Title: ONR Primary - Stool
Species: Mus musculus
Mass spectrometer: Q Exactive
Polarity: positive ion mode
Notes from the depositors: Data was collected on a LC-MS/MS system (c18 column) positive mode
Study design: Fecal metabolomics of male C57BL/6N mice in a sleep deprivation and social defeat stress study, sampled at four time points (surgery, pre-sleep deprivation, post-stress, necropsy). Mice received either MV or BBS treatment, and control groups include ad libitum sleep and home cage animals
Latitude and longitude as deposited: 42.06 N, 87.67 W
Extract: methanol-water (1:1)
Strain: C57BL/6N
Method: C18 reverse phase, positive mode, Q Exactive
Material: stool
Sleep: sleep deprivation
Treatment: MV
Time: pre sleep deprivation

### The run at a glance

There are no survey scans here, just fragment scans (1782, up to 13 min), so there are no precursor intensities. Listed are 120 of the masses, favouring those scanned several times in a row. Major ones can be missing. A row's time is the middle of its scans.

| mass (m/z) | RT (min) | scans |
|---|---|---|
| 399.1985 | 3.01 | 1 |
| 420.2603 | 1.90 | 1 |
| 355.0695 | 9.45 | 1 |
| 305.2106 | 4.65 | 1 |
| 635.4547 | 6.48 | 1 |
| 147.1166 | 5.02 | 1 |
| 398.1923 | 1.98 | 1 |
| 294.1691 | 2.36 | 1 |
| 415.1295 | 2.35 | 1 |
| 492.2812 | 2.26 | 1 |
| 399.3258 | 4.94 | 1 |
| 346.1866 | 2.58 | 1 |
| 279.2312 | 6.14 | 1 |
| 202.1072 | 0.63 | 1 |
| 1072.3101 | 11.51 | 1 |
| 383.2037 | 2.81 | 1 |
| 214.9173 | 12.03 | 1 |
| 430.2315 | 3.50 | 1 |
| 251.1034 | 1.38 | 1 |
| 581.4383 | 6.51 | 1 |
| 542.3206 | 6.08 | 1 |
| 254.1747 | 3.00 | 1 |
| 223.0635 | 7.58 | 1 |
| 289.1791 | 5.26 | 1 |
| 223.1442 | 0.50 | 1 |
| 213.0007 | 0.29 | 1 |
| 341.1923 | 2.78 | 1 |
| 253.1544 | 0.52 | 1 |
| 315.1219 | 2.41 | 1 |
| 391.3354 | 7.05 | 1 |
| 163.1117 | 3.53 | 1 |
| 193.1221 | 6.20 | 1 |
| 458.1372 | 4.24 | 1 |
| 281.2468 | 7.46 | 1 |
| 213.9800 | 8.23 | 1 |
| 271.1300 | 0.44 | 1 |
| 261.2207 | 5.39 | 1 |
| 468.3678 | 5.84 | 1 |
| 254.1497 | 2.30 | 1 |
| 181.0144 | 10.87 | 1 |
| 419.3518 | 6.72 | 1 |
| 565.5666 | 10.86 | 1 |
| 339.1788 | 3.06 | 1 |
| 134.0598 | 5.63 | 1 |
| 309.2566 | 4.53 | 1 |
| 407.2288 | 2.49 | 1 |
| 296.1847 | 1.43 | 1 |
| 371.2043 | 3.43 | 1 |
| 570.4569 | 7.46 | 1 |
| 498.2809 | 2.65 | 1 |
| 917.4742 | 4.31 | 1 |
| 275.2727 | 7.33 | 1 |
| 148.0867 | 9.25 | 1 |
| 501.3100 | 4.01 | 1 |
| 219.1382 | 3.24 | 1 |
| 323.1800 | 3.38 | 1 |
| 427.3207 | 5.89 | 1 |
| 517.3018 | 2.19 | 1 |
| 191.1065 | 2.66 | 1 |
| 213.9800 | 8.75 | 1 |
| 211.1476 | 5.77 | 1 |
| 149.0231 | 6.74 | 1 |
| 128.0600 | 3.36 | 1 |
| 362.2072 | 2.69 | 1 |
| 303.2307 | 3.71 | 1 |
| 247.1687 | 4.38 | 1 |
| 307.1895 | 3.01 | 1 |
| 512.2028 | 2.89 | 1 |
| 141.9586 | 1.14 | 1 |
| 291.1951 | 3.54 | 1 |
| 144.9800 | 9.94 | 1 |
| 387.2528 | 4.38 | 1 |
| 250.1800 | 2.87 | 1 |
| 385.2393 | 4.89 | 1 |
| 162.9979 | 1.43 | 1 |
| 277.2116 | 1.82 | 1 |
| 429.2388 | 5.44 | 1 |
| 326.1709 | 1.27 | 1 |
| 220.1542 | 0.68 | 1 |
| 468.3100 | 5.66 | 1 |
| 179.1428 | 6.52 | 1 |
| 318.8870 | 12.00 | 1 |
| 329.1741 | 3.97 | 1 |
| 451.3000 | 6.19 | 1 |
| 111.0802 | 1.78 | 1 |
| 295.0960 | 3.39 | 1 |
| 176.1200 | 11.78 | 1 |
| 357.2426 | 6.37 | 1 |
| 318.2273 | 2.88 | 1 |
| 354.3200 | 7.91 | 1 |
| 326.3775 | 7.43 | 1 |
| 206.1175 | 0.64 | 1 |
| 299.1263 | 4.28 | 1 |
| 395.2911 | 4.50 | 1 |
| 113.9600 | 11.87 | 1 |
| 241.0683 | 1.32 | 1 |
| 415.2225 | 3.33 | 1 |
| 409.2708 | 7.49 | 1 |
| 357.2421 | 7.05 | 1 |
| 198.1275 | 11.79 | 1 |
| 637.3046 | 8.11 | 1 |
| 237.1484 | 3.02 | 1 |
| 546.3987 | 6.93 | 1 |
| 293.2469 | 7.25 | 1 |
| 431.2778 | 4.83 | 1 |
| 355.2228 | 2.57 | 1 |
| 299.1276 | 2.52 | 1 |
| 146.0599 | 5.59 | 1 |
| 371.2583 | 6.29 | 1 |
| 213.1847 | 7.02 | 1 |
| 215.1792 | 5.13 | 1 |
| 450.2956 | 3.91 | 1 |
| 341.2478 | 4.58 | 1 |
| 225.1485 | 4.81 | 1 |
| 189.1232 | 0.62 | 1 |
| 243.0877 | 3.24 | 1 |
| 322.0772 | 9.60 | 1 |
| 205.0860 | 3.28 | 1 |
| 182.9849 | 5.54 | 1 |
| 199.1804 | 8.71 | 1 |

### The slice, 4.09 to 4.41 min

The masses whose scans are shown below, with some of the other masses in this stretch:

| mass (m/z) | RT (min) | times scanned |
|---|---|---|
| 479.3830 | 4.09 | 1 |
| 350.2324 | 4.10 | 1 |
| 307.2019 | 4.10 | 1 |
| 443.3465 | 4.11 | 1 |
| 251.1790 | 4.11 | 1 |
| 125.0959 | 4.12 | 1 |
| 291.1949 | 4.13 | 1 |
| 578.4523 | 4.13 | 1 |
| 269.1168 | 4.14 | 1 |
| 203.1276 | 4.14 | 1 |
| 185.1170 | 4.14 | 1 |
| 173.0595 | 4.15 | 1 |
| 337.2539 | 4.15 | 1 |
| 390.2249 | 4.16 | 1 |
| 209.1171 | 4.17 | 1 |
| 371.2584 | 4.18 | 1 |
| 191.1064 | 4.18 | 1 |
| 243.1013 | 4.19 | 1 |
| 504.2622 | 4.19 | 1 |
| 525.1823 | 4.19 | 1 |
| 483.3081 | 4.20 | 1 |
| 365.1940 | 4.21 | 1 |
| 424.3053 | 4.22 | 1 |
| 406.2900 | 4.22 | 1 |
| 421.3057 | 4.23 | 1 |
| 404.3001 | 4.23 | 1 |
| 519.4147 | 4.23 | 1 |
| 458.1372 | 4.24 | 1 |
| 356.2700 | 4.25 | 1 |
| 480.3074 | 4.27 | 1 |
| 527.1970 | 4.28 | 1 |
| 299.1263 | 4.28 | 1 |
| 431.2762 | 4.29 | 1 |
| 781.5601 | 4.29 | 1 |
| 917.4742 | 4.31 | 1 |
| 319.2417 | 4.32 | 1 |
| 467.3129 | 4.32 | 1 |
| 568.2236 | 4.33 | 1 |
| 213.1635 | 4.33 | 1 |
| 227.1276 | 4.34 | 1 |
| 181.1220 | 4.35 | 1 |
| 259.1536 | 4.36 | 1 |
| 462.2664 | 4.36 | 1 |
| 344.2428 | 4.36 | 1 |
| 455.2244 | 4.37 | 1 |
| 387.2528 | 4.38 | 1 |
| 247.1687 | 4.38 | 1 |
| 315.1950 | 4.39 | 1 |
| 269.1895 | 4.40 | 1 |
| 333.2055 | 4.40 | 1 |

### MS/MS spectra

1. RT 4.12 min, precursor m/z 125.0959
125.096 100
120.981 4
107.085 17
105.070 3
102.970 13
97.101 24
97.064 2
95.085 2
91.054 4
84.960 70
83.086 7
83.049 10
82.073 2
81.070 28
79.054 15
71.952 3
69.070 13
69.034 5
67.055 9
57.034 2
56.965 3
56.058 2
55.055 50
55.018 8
C8H13O+; most likely C8H12O as [M+H]+. No structure assigned.
Assigned peaks:
- 125.096 = C8H13O+ (precursor)
- 107.085 = C8H11+ (loss of H2O)
- 97.101 = C7H13+ (loss of CO)
- 91.054 = C7H7+
- 83.086 = C6H11+ (loss of C2H2O)
- 83.049 = C5H7O+ (loss of C3H6)
- 81.070 = C6H9+ (loss of C2H4O)
- 79.054 = C6H7+ (loss of C2H6O)
- 69.070 = C5H9+ (loss of C3H4O)
- 69.034 = C4H5O+ (loss of C4H8)
- 67.055 = C5H7+ (loss of C3H6O)
- 55.055 = C4H7+ (loss of C4H6O)
- 55.018 = C3H3O+ (loss of C5H10)

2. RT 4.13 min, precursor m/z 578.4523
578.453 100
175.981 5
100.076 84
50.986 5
Best ion formula, uncertain: C33H60N3O5+. A better scan would help confirm this.
Chance of each structure for C33H59N3O5 [M+H]+:
- CC(=O)NCCCCNCCCNC(=O)CCC(C)C1CCC2C3C(O)C(O)C4CC(O)CCC4(C)C3CCC12C: 0.27
- N-acetyl-spermidine-CA, CC(=O)NCCCCNCCCNC(=O)CCC(C)C1CCC2C3C(O)CC4CC(O)CCC4(C)C3CC(O)C12C: 0.06
- CCCCCCCCCCC#CC1CCCCC1CN1OC(CO)C(C(C)O)C1C(=O)NCCCN1CCOCC1: 0.03
- none of these: 0.64
Assigned peaks:
- 578.453 = C33H60N3O5+ (precursor)
- 100.076 = C5H10NO+

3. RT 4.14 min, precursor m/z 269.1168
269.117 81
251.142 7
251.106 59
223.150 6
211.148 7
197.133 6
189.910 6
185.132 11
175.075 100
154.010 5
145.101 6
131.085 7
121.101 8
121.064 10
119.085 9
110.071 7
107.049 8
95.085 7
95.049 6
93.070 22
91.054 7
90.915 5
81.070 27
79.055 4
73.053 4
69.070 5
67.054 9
Ion formula C17H17O3+; adduct and structure open. A better scan would help confirm this.
Assigned peaks:
- 269.117 = C17H17O3+ (precursor)
- 251.106 = C17H15O2+ (loss of H2O)
- 185.132 = C14H17+ (loss of C3O3)
- 175.075 = C11H11O2+ (loss of C6H6O)
- 145.101 = C11H13+ (loss of C6H4O3)
- 131.085 = C10H11+ (loss of C7H6O3)
- 121.101 = C9H13+ (loss of C8H4O3)
- 121.064 = C8H9O+ (loss of C9H8O2)
- 119.085 = C9H11+ (loss of C8H6O3)
- 107.049 = C7H7O+ (loss of C10H10O2)
- 95.085 = C7H11+ (loss of C10H6O3)
- 95.049 = C6H7O+ (loss of C11H10O2)
- 93.070 = C7H9+ (loss of C10H8O3)
- 91.054 = C7H7+ (loss of C10H10O3)
- 81.070 = C6H9+ (loss of C11H8O3)
- 79.055 = C6H7+ (loss of C11H10O3)
- 69.070 = C5H9+
- 67.054 = C5H7+

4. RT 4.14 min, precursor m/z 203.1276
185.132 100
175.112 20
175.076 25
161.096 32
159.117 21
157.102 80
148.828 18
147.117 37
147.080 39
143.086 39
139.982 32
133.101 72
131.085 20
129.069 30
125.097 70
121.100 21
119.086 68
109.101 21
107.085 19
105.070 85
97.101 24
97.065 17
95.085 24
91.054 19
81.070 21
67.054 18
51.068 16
C10H19O4+; most likely C10H18O4 as [M+H]+. No structure assigned.

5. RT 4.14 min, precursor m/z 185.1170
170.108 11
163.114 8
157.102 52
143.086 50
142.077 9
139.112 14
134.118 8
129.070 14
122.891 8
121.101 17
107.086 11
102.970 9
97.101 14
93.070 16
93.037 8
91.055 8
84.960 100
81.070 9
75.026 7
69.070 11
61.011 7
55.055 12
Ion formula C10H17O3+; adduct and structure open. A better scan would help confirm this.

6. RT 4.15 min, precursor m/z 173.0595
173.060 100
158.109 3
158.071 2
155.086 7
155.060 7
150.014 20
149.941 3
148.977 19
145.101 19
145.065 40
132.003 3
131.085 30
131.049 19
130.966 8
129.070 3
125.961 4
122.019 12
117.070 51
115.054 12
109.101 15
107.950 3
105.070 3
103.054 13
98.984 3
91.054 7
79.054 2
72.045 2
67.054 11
Ion formula C11H9O2+; adduct and structure open.

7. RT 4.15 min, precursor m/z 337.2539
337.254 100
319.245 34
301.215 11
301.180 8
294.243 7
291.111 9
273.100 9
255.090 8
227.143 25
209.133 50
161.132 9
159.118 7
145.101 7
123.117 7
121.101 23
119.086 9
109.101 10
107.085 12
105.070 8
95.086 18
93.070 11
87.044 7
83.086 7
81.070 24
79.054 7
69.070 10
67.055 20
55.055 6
Neutral losses: H2O to 319.245. Low-mass fragments fit 161.132 C12H17+, 145.101 C11H13+, 123.117 C9H15+, 121.101 C9H13+, 119.086 C9H11+, 109.101 C8H13+, 107.085 C8H11+, 105.070 C8H9+, 95.086 C7H11+, 93.070 C7H9+, 87.044 C4H7O2+, 83.086 C6H11+, 81.070 C6H9+, 79.054 C6H7+, 69.070 C5H9+, 67.055 C5H7+, 55.055 C4H7+.

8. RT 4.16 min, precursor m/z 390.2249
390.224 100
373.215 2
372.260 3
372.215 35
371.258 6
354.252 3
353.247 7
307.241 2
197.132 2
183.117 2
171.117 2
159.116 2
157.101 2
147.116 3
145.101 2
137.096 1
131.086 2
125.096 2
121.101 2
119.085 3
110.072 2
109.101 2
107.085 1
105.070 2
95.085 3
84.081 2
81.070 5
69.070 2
Best ion formula, uncertain: C20H33NNaO5+.
Assigned peaks:
- 390.224 = C20H33NNaO5+ (precursor)
- 372.215 = C20H31NNaO4+ (loss of H2O)
- 197.132 = C15H17+
- 183.117 = C14H15+
- 171.117 = C13H15+
- 157.101 = C12H13+
- 147.116 = C11H15+
- 145.101 = C11H13+
- 137.096 = C9H13O+
- 131.086 = C10H11+
- 125.096 = C8H13O+
- 121.101 = C9H13+
- 119.085 = C9H11+
- 109.101 = C8H13+
- 107.085 = C8H11+
- 105.070 = C8H9+
- 95.085 = C7H11+
- 84.081 = C5H10N+
- 81.070 = C6H9+
- 69.070 = C5H9+

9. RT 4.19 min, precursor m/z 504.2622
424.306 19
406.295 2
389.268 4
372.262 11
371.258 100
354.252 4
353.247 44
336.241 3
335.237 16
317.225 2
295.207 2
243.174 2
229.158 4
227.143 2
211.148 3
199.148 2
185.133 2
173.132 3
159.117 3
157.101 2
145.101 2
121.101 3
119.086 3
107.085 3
C24H42NO8S+; most likely C24H38O8S as [M+NH4]+. No structure assigned.

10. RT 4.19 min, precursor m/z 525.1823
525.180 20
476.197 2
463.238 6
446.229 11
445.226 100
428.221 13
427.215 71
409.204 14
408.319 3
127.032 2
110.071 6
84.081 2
Neutral losses: SO3 to 445.226. Low-mass fragments fit 110.071 C5H8N3+.

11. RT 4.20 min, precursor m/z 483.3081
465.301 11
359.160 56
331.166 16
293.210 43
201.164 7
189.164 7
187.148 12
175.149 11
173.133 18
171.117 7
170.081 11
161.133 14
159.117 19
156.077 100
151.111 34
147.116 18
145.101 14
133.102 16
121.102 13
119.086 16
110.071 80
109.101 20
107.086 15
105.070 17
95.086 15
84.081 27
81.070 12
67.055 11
Low-mass fragments fit 173.133 C13H17+, 171.117 C13H15+, 170.081 C8H12NO3+, 161.133 C12H17+, 159.117 C12H15+, 156.077 C6H10N3O2+, 147.116 C11H15+, 145.101 C11H13+, 133.102 C10H13+, 121.102 C9H13+, 119.086 C9H11+, 110.071 C5H8N3+, 109.101 C8H13+, 107.086 C8H11+, 105.070 C8H9+, 95.086 C7H11+, 84.081 C5H10N+, 81.070 C6H9+, 67.055 C5H7+. Commonly read as 110.071 (histidine immonium), 84.081 (lysine or pipecolate immonium), though other structures fit.

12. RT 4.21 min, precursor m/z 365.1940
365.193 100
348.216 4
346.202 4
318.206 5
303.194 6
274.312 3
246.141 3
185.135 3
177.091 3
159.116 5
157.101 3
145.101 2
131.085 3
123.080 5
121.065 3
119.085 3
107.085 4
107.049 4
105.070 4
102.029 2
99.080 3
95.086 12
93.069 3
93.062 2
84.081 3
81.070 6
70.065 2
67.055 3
Low-mass fragments fit 159.116 C12H15+, 157.101 C12H13+, 145.101 C11H13+, 131.085 C10H11+, 121.065 C8H9O+, 119.085 C9H11+, 107.085 C8H11+, 107.049 C7H7O+, 105.070 C8H9+, 95.086 C7H11+, 84.081 C5H10N+, 81.070 C6H9+, 70.065 C4H8N+, 67.055 C5H7+. Commonly read as 84.081 (lysine or pipecolate immonium), 70.065 (proline immonium), though other structures fit.

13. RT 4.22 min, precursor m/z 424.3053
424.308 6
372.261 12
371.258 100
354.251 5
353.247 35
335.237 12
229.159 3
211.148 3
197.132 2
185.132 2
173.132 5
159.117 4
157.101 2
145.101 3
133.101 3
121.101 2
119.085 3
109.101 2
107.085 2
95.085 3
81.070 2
Likely 3-Dehydrocholic acid, CC(CCC(=O)O)C1CCC2C3C(O)CC4CC(=O)CCC4(C)C3CC(O)C12C or a close isomer (C24H38O5, [M+NH4]+). Class: Steroids and steroid derivatives.
Chance of each structure for C24H38O5 [M+NH4]+:
- 3-Dehydrocholic acid, CC(CCC(=O)O)C1CCC2C3C(O)CC4CC(=O)CCC4(C)C3CC(O)C12C: 0.39
- none of these: 0.61
Assigned peaks:
- 424.308 = C24H42NO5+ (precursor)
- 371.258 = C24H35O3+ (loss of 2 H2O + NH3)
- 353.247 = C24H33O2+
- 335.237 = C24H31O+
- 173.132 = C13H17+
- 159.117 = C12H15+

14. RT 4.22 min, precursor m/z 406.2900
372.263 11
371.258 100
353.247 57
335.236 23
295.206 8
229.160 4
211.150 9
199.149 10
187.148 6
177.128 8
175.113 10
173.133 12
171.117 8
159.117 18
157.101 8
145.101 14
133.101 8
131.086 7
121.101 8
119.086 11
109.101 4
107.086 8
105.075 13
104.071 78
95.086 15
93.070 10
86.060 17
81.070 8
Low-mass fragments fit 173.133 C13H17+, 171.117 C13H15+, 159.117 C12H15+, 157.101 C12H13+, 145.101 C11H13+, 133.101 C10H13+, 131.086 C10H11+, 121.101 C9H13+, 119.086 C9H11+, 107.086 C8H11+, 104.071 C4H10NO2+, 95.086 C7H11+, 93.070 C7H9+, 86.060 C4H8NO+, 81.070 C6H9+.

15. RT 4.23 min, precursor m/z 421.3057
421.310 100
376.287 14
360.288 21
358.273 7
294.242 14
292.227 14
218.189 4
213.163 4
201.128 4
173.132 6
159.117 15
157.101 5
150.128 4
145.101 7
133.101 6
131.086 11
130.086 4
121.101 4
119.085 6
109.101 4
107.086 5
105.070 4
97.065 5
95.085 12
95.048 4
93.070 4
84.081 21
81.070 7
Formula candidates: C24H41N2O4+, score 0.78. If right, neutral C24H40N2O4, [M+H]+. Assuming C24H41N2O4+: peaks explained: 360.288 C23H38NO2+, 358.273 C23H36NO2+, 294.242 C18H32NO2+, 292.227 C18H30NO2+, 213.163 C16H21+, 201.128 C14H17O+, 173.132 C13H17+, 159.117 C12H15+, 157.101 C12H13+, 150.128 C10H16N+, 145.101 C11H13+, 133.101 C10H13+, 131.086 C10H11+, 130.086 C6H12NO2+, 121.101 C9H13+, 119.085 C9H11+, 109.101 C8H13+, 107.086 C8H11+, 105.070 C8H9+, 97.065 C6H9O+, 95.085 C7H11+, 95.048 C6H7O+, 93.070 C7H9+, 84.081 C5H10N+, 81.070 C6H9+.

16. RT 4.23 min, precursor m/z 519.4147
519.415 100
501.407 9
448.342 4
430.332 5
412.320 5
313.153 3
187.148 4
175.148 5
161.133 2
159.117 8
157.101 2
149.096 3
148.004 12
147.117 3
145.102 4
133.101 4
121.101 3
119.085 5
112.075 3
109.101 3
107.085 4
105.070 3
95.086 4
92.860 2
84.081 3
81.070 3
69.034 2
Best ion formula, uncertain: C31H55N2O4+.
Assigned peaks:
- 519.415 = C31H55N2O4+ (precursor)
- 501.407 = C31H53N2O3+ (loss of H2O)
- 448.342 = C27H46NO4+ (loss of C4H9N)
- 430.332 = C27H44NO3+ (loss of C4H11NO)
- 187.148 = C14H19+
- 175.148 = C13H19+
- 161.133 = C12H17+
- 159.117 = C12H15+
- 157.101 = C12H13+
- 149.096 = C10H13O+
- 147.117 = C11H15+
- 145.102 = C11H13+
- 133.101 = C10H13+
- 121.101 = C9H13+
- 119.085 = C9H11+
- 112.075 = C6H10NO+
- 109.101 = C8H13+
- 107.085 = C8H11+
- 105.070 = C8H9+
- 95.086 = C7H11+
- 84.081 = C5H10N+
- 81.070 = C6H9+
- 69.034 = C4H5O+

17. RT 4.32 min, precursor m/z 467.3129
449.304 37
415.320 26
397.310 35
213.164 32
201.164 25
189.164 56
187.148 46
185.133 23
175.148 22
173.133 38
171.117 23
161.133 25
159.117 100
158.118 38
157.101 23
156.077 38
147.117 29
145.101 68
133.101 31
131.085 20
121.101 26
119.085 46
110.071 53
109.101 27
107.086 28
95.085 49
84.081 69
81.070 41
Neutral losses: H2O to 449.304. Low-mass fragments fit 173.133 C13H17+, 171.117 C13H15+, 161.133 C12H17+, 159.117 C12H15+, 158.118 C8H16NO2+, 157.101 C12H13+, 147.117 C11H15+, 145.101 C11H13+, 133.101 C10H13+, 131.085 C10H11+, 121.101 C9H13+, 119.085 C9H11+, 110.071 C5H8N3+, 109.101 C8H13+, 107.086 C8H11+, 95.085 C7H11+, 84.081 C5H10N+, 81.070 C6H9+. Commonly read as 110.071 (histidine immonium), 84.081 (lysine or pipecolate immonium), though other structures fit. Formula candidates: C26H39N6O2+, score 0.14.

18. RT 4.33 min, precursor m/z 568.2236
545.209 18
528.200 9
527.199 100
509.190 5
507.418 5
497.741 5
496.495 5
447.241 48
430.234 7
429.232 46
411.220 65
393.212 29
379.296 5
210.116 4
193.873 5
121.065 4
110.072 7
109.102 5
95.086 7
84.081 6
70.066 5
Low-mass fragments fit 95.086 C7H11+, 84.081 C5H10N+, 70.066 C4H8N+.

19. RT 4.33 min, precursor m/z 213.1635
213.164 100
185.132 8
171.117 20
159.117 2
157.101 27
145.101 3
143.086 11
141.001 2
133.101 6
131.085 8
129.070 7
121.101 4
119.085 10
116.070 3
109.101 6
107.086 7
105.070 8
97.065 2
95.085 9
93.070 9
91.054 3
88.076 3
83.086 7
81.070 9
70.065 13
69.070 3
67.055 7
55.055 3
Neutral losses: C2H4 to 185.132, C3H6 to 171.117, C4H8 to 157.101. Low-mass fragments fit 171.117 C13H15+, 159.117 C12H15+, 157.101 C12H13+, 145.101 C11H13+, 143.086 C11H11+, 133.101 C10H13+, 131.085 C10H11+, 129.070 C10H9+, 121.101 C9H13+, 119.085 C9H11+, 109.101 C8H13+, 107.086 C8H11+, 105.070 C8H9+, 95.085 C7H11+, 93.070 C7H9+, 91.054 C7H7+, 83.086 C6H11+, 81.070 C6H9+, 69.070 C5H9+, 67.055 C5H7+, 55.055 C4H7+.

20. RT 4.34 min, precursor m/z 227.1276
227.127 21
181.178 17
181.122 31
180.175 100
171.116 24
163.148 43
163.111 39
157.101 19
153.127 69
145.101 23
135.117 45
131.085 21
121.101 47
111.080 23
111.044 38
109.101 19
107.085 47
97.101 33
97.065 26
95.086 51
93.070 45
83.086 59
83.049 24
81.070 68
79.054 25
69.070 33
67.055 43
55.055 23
Ion formula C12H19O4+; adduct and structure open.
Assigned peaks:
- 227.127 = C12H19O4+ (precursor)
- 181.122 = C11H17O2+ (loss of CH2O2)
- 163.111 = C11H15O+ (loss of CH2O2 + H2O)
- 153.127 = C10H17O+ (loss of C2H2O3)
- 145.101 = C11H13+
- 135.117 = C10H15+ (loss of C2H4O4)
- 131.085 = C10H11+
- 121.101 = C9H13+ (loss of C3H6O4)
- 111.080 = C7H11O+ (loss of C5H8O3)
- 111.044 = C6H7O2+ (loss of C6H12O2)
- 109.101 = C8H13+ (loss of C4H6O4)
- 107.085 = C8H11+ (loss of C4H8O4)
- 97.101 = C7H13+ (loss of C5H6O4)
- 97.065 = C6H9O+ (loss of C6H10O3)
- 95.086 = C7H11+ (loss of C5H8O4)
- 93.070 = C7H9+ (loss of C5H10O4)
- 83.086 = C6H11+ (loss of C6H8O4)
- 83.049 = C5H7O+ (loss of C7H12O3)
- 81.070 = C6H9+ (loss of C6H10O4)
- 79.054 = C6H7+ (loss of C6H12O4)
- 69.070 = C5H9+ (loss of C7H10O4)
- 67.055 = C5H7+ (loss of C7H12O4)
- 55.055 = C4H7+ (loss of C8H12O4)

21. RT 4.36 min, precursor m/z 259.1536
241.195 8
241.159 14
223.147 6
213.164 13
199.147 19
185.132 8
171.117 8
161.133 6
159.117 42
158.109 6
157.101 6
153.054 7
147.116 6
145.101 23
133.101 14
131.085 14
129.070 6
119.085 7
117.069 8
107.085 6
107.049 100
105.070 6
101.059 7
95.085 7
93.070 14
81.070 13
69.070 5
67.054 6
Best ion formula, uncertain: C13H23O5+.
Chance of each structure for C13H22O5 [M+H]+:
- COC1C=CC(OC)C(OC)CC(=O)OC(C)C1: 0.13
- none of these: 0.87
Assigned peaks:
- 161.133 = C12H17+
- 159.117 = C12H15+
- 157.101 = C12H13+
- 147.116 = C11H15+
- 145.101 = C11H13+
- 133.101 = C10H13+
- 131.085 = C10H11+
- 129.070 = C10H9+
- 119.085 = C9H11+
- 117.069 = C9H9+
- 107.085 = C8H11+ (loss of C5H12O5)
- 107.049 = C7H7O+
- 105.070 = C8H9+
- 101.059 = C5H9O2+ (loss of C8H14O3)
- 95.085 = C7H11+ (loss of C6H12O5)
- 93.070 = C7H9+ (loss of C6H14O5)
- 81.070 = C6H9+ (loss of C7H14O5)
- 69.070 = C5H9+ (loss of C8H14O5)
- 67.054 = C5H7+ (loss of C8H16O5)

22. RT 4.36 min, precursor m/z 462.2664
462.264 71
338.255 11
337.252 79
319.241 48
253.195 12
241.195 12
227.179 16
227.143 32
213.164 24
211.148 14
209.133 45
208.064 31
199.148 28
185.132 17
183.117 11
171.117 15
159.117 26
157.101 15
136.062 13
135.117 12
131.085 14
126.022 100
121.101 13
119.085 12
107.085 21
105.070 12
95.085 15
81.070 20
Formula candidates: C26H40NO4S+, score 0.87. If right, neutral C26H39NO4S, [M+H]+. Assuming C26H40NO4S+: fragments: 337.252 C24H33O+, 319.241 C24H31+, 253.195 C19H25+, 241.195 C18H25+, 227.179 C17H23+, 227.143 C16H19O+, 213.164 C16H21+, 211.148 C16H19+, 209.133 C16H17+, 208.064 C7H14NO4S+, 199.148 C15H19+, 185.132 C14H17+, 183.117 C14H15+, 171.117 C13H15+, 159.117 C12H15+, 157.101 C12H13+, 135.117 C10H15+, 131.085 C10H11+, 126.022 C2H8NO3S+, 121.101 C9H13+, 119.085 C9H11+, 107.085 C8H11+, 105.070 C8H9+, 95.085 C7H11+, 81.070 C6H9+.

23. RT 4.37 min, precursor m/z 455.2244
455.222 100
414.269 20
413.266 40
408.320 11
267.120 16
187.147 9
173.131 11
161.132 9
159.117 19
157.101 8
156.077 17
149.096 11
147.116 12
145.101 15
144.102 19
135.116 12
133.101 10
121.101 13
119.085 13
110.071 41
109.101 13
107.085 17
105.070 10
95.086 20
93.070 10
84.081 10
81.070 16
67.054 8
Low-mass fragments fit 159.117 C12H15+, 157.101 C12H13+, 156.077 C6H10N3O2+, 145.101 C11H13+, 144.102 C7H14NO2+, 135.116 C10H15+, 133.101 C10H13+, 121.101 C9H13+, 119.085 C9H11+, 110.071 C5H8N3+, 109.101 C8H13+, 107.085 C8H11+, 105.070 C8H9+, 95.086 C7H11+, 93.070 C7H9+, 84.081 C5H10N+, 81.070 C6H9+, 67.054 C5H7+. Commonly read as 110.071 (histidine immonium), 84.081 (lysine or pipecolate immonium), though other structures fit.

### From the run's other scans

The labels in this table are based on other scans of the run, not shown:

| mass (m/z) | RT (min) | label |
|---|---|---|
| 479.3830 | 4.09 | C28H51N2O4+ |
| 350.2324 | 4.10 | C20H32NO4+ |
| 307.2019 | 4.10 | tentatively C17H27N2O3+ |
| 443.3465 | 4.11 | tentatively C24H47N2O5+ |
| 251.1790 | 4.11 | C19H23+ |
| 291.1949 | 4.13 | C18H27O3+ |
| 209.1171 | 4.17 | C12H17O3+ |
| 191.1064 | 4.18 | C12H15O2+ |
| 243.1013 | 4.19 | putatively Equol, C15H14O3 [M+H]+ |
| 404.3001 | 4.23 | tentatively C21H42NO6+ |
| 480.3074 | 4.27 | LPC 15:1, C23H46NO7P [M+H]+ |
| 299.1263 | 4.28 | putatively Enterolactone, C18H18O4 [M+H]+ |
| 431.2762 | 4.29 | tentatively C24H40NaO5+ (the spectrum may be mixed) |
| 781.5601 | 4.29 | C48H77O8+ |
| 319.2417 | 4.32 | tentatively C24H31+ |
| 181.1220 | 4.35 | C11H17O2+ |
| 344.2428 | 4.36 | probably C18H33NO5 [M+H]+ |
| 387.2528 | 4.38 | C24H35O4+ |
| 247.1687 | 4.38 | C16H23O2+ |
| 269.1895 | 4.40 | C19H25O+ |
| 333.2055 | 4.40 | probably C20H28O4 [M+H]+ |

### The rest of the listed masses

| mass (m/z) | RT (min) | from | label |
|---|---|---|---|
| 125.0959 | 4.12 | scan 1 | probably C8H12O [M+H]+ |
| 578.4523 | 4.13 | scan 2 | tentatively C33H60N3O5+ |
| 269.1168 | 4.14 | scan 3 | probably C17H17O3+ |
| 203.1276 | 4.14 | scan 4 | probably C10H18O4 [M+H]+ |
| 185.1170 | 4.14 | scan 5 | probably C10H17O3+ |
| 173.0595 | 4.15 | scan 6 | probably C11H9O2+ |
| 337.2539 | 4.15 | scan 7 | unlabelled |
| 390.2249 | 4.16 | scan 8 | tentatively C20H33NNaO5+ |
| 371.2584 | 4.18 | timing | probably [M+H-2H2O]+ of the molecule that gives 424.3053 (likely 3-Dehydrocholic acid or an isomer) |
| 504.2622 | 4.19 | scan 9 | probably C24H38O8S [M+NH4]+ |
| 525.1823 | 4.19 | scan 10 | unlabelled |
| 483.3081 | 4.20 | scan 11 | unlabelled |
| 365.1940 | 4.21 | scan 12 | unlabelled |
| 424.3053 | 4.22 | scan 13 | likely 3-Dehydrocholic acid or an isomer, C24H38O5 [M+NH4]+ |
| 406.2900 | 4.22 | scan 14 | unlabelled |
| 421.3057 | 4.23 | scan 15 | unlabelled |
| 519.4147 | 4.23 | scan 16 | tentatively C31H55N2O4+ |
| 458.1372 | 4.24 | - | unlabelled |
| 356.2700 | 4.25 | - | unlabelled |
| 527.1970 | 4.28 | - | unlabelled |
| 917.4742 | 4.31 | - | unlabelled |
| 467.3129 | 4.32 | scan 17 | unlabelled |
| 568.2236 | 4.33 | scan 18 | unlabelled |
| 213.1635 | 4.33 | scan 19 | unlabelled |
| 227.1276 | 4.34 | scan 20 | C12H19O4+ |
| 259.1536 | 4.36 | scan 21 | tentatively C13H23O5+ |
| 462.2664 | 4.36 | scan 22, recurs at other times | unlabelled (perhaps background, or a peak's tail) |
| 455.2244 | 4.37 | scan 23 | unlabelled |
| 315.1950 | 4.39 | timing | probably [M+H-H2O]+ of the molecule that gives 333.2055 (C20H28O4) |

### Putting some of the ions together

- At 4.22 min, 2 masses probably come from one molecule, likely 3-Dehydrocholic acid or an isomer (C24H38O5): 424.3053 [M+NH4]+ and 371.2584 [M+H-2H2O]+.
- At 4.40 min, 2 masses probably come from one molecule, C20H28O4: 333.2055 [M+H]+ and 315.1950 [M+H-H2O]+.